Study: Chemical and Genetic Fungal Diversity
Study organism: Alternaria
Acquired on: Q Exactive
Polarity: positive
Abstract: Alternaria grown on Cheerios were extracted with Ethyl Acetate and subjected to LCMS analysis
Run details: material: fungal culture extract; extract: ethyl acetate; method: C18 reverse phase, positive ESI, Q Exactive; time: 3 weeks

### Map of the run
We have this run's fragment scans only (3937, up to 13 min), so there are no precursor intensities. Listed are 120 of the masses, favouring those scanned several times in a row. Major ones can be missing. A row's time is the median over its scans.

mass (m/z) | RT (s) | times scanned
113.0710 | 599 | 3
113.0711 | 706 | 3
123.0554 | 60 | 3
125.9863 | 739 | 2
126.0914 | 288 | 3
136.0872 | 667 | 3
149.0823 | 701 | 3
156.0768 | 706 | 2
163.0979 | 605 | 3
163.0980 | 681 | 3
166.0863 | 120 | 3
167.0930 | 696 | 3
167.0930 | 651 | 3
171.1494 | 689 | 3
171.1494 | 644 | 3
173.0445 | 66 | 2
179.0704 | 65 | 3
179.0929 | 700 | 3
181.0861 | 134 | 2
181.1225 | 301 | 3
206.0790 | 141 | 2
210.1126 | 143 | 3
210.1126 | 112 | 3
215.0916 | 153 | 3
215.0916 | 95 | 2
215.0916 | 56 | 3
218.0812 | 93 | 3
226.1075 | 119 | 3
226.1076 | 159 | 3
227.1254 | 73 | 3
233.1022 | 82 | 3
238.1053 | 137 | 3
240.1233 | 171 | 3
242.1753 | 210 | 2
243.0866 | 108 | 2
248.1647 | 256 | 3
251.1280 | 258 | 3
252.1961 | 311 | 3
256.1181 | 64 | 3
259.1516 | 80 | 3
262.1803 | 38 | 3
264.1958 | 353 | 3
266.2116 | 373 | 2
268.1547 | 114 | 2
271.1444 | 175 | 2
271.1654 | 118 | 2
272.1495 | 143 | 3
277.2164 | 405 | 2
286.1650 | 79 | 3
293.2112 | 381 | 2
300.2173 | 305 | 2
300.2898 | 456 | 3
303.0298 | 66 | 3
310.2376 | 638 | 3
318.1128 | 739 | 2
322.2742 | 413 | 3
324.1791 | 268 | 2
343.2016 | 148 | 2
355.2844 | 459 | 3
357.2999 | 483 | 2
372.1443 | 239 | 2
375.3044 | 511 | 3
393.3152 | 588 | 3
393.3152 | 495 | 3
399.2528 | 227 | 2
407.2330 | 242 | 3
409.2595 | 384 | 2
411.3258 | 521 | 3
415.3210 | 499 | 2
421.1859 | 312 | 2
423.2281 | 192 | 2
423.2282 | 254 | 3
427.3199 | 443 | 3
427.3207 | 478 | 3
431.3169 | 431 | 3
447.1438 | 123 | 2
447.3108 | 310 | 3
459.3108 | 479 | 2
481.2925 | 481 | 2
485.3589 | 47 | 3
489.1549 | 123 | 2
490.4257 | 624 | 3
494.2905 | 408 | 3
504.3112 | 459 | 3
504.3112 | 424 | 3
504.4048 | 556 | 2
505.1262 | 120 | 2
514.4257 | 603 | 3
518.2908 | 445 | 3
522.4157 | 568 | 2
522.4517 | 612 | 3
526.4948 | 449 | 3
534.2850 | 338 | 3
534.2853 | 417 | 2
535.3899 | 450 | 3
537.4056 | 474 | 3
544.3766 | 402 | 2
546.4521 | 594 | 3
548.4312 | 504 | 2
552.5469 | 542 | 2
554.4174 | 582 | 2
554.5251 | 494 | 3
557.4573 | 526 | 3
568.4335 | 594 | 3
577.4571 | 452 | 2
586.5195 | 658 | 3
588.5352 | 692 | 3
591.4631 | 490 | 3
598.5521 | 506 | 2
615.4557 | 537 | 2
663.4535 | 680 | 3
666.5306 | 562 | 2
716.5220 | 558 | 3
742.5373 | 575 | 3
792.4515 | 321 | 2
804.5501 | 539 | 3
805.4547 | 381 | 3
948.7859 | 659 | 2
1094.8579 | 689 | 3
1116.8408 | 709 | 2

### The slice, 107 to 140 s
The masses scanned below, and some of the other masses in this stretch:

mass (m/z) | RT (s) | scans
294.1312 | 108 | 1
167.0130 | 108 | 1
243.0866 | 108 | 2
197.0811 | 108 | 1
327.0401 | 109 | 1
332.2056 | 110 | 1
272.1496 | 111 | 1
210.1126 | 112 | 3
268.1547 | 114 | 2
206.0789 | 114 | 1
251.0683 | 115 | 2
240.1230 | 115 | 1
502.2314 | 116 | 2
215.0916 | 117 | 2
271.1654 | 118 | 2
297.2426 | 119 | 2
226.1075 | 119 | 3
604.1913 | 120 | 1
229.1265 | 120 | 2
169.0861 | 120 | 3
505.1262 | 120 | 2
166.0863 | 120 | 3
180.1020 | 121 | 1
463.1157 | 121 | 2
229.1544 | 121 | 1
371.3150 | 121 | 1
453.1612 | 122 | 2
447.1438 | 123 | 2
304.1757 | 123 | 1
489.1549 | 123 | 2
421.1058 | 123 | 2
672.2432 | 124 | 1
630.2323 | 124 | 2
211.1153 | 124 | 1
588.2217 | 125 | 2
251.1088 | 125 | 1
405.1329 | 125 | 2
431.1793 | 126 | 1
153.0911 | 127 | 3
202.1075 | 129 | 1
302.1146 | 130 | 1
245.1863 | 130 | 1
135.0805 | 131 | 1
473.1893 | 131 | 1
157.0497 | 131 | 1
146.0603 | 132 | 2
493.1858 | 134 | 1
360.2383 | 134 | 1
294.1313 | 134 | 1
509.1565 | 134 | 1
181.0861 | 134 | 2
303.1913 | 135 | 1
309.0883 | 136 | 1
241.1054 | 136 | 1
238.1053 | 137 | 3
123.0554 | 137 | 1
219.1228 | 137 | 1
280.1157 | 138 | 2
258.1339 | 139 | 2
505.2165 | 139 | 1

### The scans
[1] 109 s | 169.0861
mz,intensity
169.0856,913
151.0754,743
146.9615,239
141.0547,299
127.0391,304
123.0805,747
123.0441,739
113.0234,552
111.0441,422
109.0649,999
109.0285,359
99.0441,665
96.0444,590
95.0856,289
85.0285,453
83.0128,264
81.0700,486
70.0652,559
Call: Mass differences fit H2O to 151.0754, CH2O2 to 123.0805, C2H6O to 123.0441, C2H4O2 to 109.0649. Low-mass fragments fit 151.0754 C9H11O2+, 141.0547 C7H9O3+, 127.0391 C6H7O3+, 123.0805 C8H11O+, 123.0441 C7H7O2+, 113.0234 C5H5O3+, 111.0441 C6H7O2+, 109.0649 C7H9O+, 109.0285 C6H5O2+, 99.0441 C5H7O2+, 96.0444 C5H6NO+, 95.0856 C7H11+, 85.0285 C4H5O2+, 83.0128 C4H3O2+, 81.0700 C6H9+.

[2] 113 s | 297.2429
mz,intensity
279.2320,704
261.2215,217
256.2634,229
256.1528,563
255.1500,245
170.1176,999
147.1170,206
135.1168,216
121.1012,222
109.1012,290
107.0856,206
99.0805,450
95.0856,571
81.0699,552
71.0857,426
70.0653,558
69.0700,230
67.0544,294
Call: Mass differences fit H2O to 279.2320, 2 H2O to 261.2215. Low-mass fragments fit 135.1168 C10H15+, 121.1012 C9H13+, 109.1012 C8H13+, 107.0856 C8H11+, 99.0805 C6H11O+, 95.0856 C7H11+, 81.0699 C6H9+, 71.0857 C5H11+, 70.0653 C4H8N+, 69.0700 C5H9+, 67.0544 C5H7+. Possible markers: 70.0653 (proline immonium).

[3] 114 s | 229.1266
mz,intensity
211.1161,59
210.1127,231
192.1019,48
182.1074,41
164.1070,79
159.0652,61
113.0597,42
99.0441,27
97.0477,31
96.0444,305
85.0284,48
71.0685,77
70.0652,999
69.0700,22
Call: Ion C11H18NO4+, likely [M+H]+ of C11H17NO4; structure open. The selected precursor is its M+1 isotope peak. (p = 0.81)

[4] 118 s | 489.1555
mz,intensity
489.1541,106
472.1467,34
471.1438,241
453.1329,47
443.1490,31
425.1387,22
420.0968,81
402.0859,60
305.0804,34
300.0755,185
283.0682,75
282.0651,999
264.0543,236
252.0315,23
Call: Unassigned.

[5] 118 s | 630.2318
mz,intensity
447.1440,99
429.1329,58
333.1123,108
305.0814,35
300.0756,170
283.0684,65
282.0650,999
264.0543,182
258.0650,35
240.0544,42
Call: Candidate ion formulas, none certain: C33H37NNaO10+ 0.33.

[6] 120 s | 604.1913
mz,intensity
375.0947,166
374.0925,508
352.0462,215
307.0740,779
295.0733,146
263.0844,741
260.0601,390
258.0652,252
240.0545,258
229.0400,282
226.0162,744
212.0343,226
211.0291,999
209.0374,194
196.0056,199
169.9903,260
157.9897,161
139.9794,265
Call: Unknown.

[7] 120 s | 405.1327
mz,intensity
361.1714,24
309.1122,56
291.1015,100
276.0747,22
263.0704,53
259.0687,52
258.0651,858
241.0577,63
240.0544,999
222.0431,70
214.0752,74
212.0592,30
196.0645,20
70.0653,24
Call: Candidate ion formulas, none certain: C16H25N2O8S+ 0.59; C19H22ClN4O4+ 0.11. Under C16H25N2O8S+: peaks explained: 309.1122 C11H21N2O6S+, 291.1015 C11H19N2O5S+, 263.0704 C9H15N2O5S+, 258.0651 C7H16NO7S+, 240.0544 C7H14NO6S+, 222.0431 C7H12NO5S+, 214.0752 C6H16NO5S+.

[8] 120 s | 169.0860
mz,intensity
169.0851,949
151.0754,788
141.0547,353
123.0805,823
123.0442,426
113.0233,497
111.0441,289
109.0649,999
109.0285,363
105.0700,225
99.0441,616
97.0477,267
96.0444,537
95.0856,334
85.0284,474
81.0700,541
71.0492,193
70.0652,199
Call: C9H13O3+ fits the precursor's mass; [M+H]+ of C9H12O3. Structure not assigned.
Assigned peaks: 71.0492: C4H7O+ loss of C5H6O2; 81.0700: C6H9+ loss of C3H4O3; 85.0284: C4H5O2+ loss of C5H8O; 95.0856: C7H11+ loss of C2H2O3; 99.0441: C5H7O2+ loss of C4H6O; 105.0700: C8H9+ loss of CH2O2 + H2O; 109.0285: C6H5O2+ loss of C3H8O; 109.0649: C7H9O+ loss of C2H4O2; 111.0441: C6H7O2+ loss of C3H6O; 113.0233: C5H5O3+ loss of C4H8; 123.0442: C7H7O2+ loss of C2H6O; 123.0805: C8H11O+ loss of CH2O2; 141.0547: C7H9O3+ loss of C2H4; 151.0754: C9H11O2+ loss of H2O; 169.0851: C9H13O3+ (precursor)

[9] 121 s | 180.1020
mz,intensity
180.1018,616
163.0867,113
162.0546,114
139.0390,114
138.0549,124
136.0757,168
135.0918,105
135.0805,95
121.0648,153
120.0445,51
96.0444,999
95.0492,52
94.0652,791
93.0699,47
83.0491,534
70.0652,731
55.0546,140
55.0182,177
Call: Composition C10H14NO2+; not identified further. (p = 0.99).
Assigned peaks: 55.0182: C3H3O+; 55.0546: C4H7+; 70.0652: C4H8N+; 83.0491: C5H7O+ loss of C5H7NO; 93.0699: C7H9+ loss of C3H5NO2; 94.0652: C6H8N+ loss of C4H6O2; 95.0492: C6H7O+ loss of C4H7NO; 96.0444: C5H6NO+ loss of C5H8O; 120.0445: C7H6NO+ loss of C3H8O; 121.0648: C8H9O+ loss of C2H5NO; 135.0805: C9H11O+ loss of CH3NO; 136.0757: C8H10NO+ loss of C2H4O; 138.0549: C7H8NO2+ loss of C3H6; 180.1018: C10H14NO2+ (precursor)

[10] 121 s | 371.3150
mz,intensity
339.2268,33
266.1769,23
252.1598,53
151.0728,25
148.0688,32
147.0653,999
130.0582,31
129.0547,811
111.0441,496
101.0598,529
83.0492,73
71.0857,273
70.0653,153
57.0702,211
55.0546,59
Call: Low-mass fragments fit 147.0653 C6H11O4+, 129.0547 C6H9O3+, 111.0441 C6H7O2+, 101.0598 C5H9O2+, 83.0492 C5H7O+, 71.0857 C5H11+, 70.0653 C4H8N+, 57.0702 C4H9+, 55.0546 C4H7+. Possible markers: 70.0653 (proline immonium).

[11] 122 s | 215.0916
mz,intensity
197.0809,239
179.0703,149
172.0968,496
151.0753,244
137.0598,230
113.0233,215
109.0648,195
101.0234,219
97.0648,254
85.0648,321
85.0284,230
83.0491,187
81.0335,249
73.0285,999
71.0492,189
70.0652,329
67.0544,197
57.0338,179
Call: Mass differences fit H2O to 197.0809, 2 H2O to 179.0703, CH2O2 + H2O to 151.0753, C5H8O4 to 83.0491. Low-mass fragments fit 137.0598 C8H9O2+, 113.0233 C5H5O3+, 109.0648 C7H9O+, 101.0234 C4H5O3+, 97.0648 C6H9O+, 85.0648 C5H9O+, 85.0284 C4H5O2+, 83.0491 C5H7O+, 81.0335 C5H5O+, 73.0285 C3H5O2+, 71.0492 C4H7O+, 70.0652 C4H8N+, 67.0544 C5H7+, 57.0338 C3H5O+. Possible markers: 70.0652 (proline immonium).

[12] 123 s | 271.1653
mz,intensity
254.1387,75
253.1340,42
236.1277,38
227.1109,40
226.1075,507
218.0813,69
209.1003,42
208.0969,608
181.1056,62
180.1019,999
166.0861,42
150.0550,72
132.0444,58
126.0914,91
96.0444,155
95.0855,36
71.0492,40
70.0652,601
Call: Ion C13H23N2O4+, likely [M+NH4]+ of C13H19NO4; structure open. (p = 0.99).
Assigned peaks: 70.0652: C4H8N+; 96.0444: C5H6NO+; 126.0914: C7H12NO+; 132.0444: C8H6NO+; 166.0861: C9H12NO2+; 180.1019: C10H14NO2+ loss of C3H9NO2; 208.0969: C11H14NO3+; 226.1075: C11H16NO4+ loss of C2H7N; 254.1387: C13H20NO4+ loss of NH3

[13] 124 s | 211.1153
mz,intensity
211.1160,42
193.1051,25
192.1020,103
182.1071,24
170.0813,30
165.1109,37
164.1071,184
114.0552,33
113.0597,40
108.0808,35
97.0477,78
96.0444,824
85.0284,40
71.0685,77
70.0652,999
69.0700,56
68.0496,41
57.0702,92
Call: Composition C11H16NO3+; not identified further. The selected precursor is its M+1 isotope peak. (p = 0.95)

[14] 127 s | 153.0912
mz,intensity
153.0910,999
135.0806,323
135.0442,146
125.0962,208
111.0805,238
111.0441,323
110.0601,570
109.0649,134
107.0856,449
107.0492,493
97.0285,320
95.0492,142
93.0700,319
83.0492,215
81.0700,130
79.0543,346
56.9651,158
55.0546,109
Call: Composition C9H13O2+; not identified further. (p = 1.00).
Assigned peaks: 55.0546: C4H7+ loss of C5H6O2; 79.0543: C6H7+ loss of C3H6O2; 81.0700: C6H9+ loss of C3H4O2; 83.0492: C5H7O+ loss of C4H6O; 93.0700: C7H9+ loss of C2H4O2; 95.0492: C6H7O+ loss of C3H6O; 97.0285: C5H5O2+ loss of C4H8; 107.0492: C7H7O+ loss of C2H6O; 107.0856: C8H11+ loss of CH2O2; 109.0649: C7H9O+ loss of C2H4O; 111.0441: C6H7O2+ loss of C3H6; 111.0805: C7H11O+ loss of C2H2O; 125.0962: C8H13O+ loss of CO; 135.0806: C9H11O+ loss of H2O; 153.0910: C9H13O2+ (precursor)

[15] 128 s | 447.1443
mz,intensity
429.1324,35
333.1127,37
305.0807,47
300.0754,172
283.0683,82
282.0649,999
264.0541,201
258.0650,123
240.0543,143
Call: Candidate ion formulas, none certain: C18H27N2O9S+ 0.14.

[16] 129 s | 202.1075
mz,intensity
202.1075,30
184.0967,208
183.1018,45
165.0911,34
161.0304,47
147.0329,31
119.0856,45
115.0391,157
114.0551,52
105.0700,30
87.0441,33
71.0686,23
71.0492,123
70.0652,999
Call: Composition C9H16NO4+; not identified further. (p = 1.00).
Assigned peaks: 70.0652: C4H8N+; 71.0492: C4H7O+; 114.0551: C5H8NO2+ loss of C4H8O2; 115.0391: C5H7O3+ loss of C4H9NO; 184.0967: C9H14NO3+ loss of H2O; 202.1075: C9H16NO4+ (precursor)

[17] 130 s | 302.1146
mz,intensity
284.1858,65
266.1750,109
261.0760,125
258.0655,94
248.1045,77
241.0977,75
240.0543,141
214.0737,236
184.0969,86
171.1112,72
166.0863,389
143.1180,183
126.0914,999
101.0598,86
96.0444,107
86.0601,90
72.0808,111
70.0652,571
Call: Low-mass fragments fit 126.0914 C7H12NO+, 101.0598 C5H9O2+, 96.0444 C5H6NO+, 86.0601 C4H8NO+, 72.0808 C4H10N+, 70.0652 C4H8N+. Possible markers: 70.0652 (proline immonium).

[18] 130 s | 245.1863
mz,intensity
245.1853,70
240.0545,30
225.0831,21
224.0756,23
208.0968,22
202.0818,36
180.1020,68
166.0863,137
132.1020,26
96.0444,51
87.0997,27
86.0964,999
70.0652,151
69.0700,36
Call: Ion C12H25N2O3+, likely [M+H]+ of C12H24N2O3; structure open. (p = 0.95). Likely class: Carboxylic acids and derivatives.
Assigned peaks: 70.0652: C4H8N+; 86.0964: C5H12N+; 96.0444: C5H6NO+; 245.1853: C12H25N2O3+ (precursor)

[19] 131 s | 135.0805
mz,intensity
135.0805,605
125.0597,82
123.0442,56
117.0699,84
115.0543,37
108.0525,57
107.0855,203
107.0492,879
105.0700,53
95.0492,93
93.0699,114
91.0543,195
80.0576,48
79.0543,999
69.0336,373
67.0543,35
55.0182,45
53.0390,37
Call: Composition C9H11O+; not identified further. (p = 1.00).
Assigned peaks: 55.0182: C3H3O+ loss of C6H8; 69.0336: C4H5O+ loss of C5H6; 79.0543: C6H7+ loss of C3H4O; 91.0543: C7H7+ loss of C2H4O; 93.0699: C7H9+ loss of C2H2O; 95.0492: C6H7O+ loss of C3H4; 105.0700: C8H9+ loss of CH2O; 107.0492: C7H7O+ loss of C2H4; 107.0855: C8H11+ loss of CO; 117.0699: C9H9+ loss of H2O; 135.0805: C9H11O+ (precursor)

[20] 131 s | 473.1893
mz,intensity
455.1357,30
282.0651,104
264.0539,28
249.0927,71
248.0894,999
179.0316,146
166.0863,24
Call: Tentative composition C22H30N2NaO8+. This ion alone may not settle the call. (p = 0.60).
Assigned peaks: 179.0316: C7H8NaO4+; 248.0894: C11H15NNaO4+

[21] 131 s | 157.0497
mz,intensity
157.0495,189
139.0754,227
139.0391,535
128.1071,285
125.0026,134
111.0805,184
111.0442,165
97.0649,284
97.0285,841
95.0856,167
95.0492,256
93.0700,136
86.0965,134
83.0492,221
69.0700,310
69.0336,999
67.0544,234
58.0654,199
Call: Formula only (level 4): C7H8O4, [M+H]+.
Assigned peaks: 67.0544: C5H7+ loss of C2H2O4; 69.0336: C4H5O+ loss of C3H4O3; 69.0700: C5H9+ loss of C2O4; 83.0492: C5H7O+ loss of C2H2O3; 95.0492: C6H7O+ loss of CH2O3; 97.0285: C5H5O2+ loss of C2H4O2; 111.0442: C6H7O2+ loss of CH2O2; 139.0391: C7H7O3+ loss of H2O; 157.0495: C7H9O4+ (precursor)

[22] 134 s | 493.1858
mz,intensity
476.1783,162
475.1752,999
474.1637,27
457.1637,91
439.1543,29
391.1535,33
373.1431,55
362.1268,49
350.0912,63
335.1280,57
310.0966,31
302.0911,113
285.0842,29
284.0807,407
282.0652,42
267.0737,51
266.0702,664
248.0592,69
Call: Reads as calcium adduct ion (CaC16H39NO11S+). (p = 0.51)

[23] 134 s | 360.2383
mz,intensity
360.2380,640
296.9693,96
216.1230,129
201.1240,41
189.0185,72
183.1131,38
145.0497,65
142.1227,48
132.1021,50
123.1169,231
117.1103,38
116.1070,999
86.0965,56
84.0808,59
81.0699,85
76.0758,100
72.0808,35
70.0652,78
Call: Ion C18H34NO6+, likely [M+H]+ of C18H33NO6; structure open. (p = 0.92).
Assigned peaks: 70.0652: C4H8N+; 76.0758: C3H10NO+; 81.0699: C6H9+; 84.0808: C5H10N+; 86.0965: C5H12N+; 116.1070: C6H14NO+; 123.1169: C9H15+; 132.1021: C6H14NO2+; 142.1227: C8H16NO+; 145.0497: C6H9O4+; 216.1230: C10H18NO4+; 360.2380: C18H34NO6+ (precursor)

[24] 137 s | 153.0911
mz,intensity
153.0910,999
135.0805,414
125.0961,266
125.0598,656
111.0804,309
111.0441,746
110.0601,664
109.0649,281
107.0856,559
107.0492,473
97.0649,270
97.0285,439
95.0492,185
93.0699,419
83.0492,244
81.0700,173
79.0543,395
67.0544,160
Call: Composition C9H13O2+; not identified further. (p = 1.00).
Assigned peaks: 67.0544: C5H7+ loss of C4H6O2; 79.0543: C6H7+ loss of C3H6O2; 81.0700: C6H9+ loss of C3H4O2; 83.0492: C5H7O+ loss of C4H6O; 93.0699: C7H9+ loss of C2H4O2; 95.0492: C6H7O+ loss of C3H6O; 97.0285: C5H5O2+ loss of C4H8; 97.0649: C6H9O+ loss of C3H4O; 107.0492: C7H7O+ loss of C2H6O; 107.0856: C8H11+ loss of CH2O2; 109.0649: C7H9O+ loss of C2H4O; 111.0441: C6H7O2+ loss of C3H6; 111.0804: C7H11O+ loss of C2H2O; 125.0598: C7H9O2+ loss of C2H4; 125.0961: C8H13O+ loss of CO; 135.0805: C9H11O+ loss of H2O; 153.0910: C9H13O2+ (precursor)

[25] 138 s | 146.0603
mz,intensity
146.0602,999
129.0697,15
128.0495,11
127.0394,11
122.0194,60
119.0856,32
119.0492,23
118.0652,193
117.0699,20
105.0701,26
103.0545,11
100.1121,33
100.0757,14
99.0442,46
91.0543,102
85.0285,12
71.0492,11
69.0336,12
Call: Composition C9H8NO+; not identified further. (p = 0.98).
Assigned peaks: 69.0336: C4H5O+ loss of C5H3N; 91.0543: C7H7+ loss of C2HNO; 103.0545: C8H7+ loss of HNCO; 118.0652: C8H8N+ loss of CO; 119.0492: C8H7O+ loss of HCN; 128.0495: C9H6N+ loss of H2O; 146.0602: C9H8NO+ (precursor)

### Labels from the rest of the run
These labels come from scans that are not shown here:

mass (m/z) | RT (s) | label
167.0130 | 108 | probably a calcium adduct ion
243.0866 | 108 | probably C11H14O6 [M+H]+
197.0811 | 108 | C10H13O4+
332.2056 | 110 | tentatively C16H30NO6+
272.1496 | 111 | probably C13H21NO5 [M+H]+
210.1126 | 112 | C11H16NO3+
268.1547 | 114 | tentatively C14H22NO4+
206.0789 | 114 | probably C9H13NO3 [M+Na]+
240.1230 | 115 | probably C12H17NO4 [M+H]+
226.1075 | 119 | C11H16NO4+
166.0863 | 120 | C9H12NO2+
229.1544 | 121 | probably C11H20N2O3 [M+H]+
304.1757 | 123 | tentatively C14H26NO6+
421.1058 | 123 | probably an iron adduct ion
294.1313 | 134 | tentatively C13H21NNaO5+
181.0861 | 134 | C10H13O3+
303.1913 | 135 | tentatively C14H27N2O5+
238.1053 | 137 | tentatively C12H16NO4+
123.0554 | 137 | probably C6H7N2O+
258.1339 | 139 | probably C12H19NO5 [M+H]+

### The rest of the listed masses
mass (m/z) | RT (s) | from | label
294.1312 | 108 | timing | probably [M+Na]+ of the molecule that gives 272.1496 (C13H21NO5)
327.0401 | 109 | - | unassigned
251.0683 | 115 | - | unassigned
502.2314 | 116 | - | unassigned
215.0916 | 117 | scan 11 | unassigned
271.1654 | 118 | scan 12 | probably C13H19NO4 [M+NH4]+
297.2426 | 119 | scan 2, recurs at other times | unassigned (perhaps background, or a peak's tail)
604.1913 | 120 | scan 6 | unassigned
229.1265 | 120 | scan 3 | perhaps an isotope peak of C11H18NO4+
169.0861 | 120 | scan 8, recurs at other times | probably C9H12O3 [M+H]+ (perhaps background, or a peak's tail)
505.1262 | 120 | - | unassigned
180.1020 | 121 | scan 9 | C10H14NO2+
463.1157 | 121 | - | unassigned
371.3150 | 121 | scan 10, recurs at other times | unassigned (perhaps background, or a peak's tail)
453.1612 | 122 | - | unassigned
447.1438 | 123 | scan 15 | unassigned
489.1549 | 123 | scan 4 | unassigned
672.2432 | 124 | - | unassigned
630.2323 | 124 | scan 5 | unassigned
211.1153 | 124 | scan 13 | perhaps an isotope peak of C11H16NO3+
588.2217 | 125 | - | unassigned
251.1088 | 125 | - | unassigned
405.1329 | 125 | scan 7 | unassigned
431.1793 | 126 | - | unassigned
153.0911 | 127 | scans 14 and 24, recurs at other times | C9H13O2+ (perhaps background, or a peak's tail)
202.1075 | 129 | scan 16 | C9H16NO4+
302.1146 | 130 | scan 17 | unassigned
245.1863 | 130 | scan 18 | probably C12H24N2O3 [M+H]+
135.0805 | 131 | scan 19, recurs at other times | C9H11O+ (perhaps background, or a peak's tail)
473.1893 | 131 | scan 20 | tentatively C22H30N2NaO8+
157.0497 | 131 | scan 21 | probably C7H8O4 [M+H]+
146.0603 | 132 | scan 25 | C9H8NO+
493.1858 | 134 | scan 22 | probably a calcium adduct ion
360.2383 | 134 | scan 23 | probably C18H33NO6 [M+H]+
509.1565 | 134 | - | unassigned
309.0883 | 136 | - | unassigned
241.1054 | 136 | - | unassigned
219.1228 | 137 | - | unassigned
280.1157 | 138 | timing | probably [M+Na]+ of the molecule that gives 258.1339 (C12H19NO5)
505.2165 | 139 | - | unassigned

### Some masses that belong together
- At 111 s, 2 masses probably come from one molecule, C13H21NO5: 272.1496 [M+H]+ and 294.1312 [M+Na]+.
- At 139 s, 2 masses probably come from one molecule, C12H19NO5: 258.1339 [M+H]+ and 280.1157 [M+Na]+.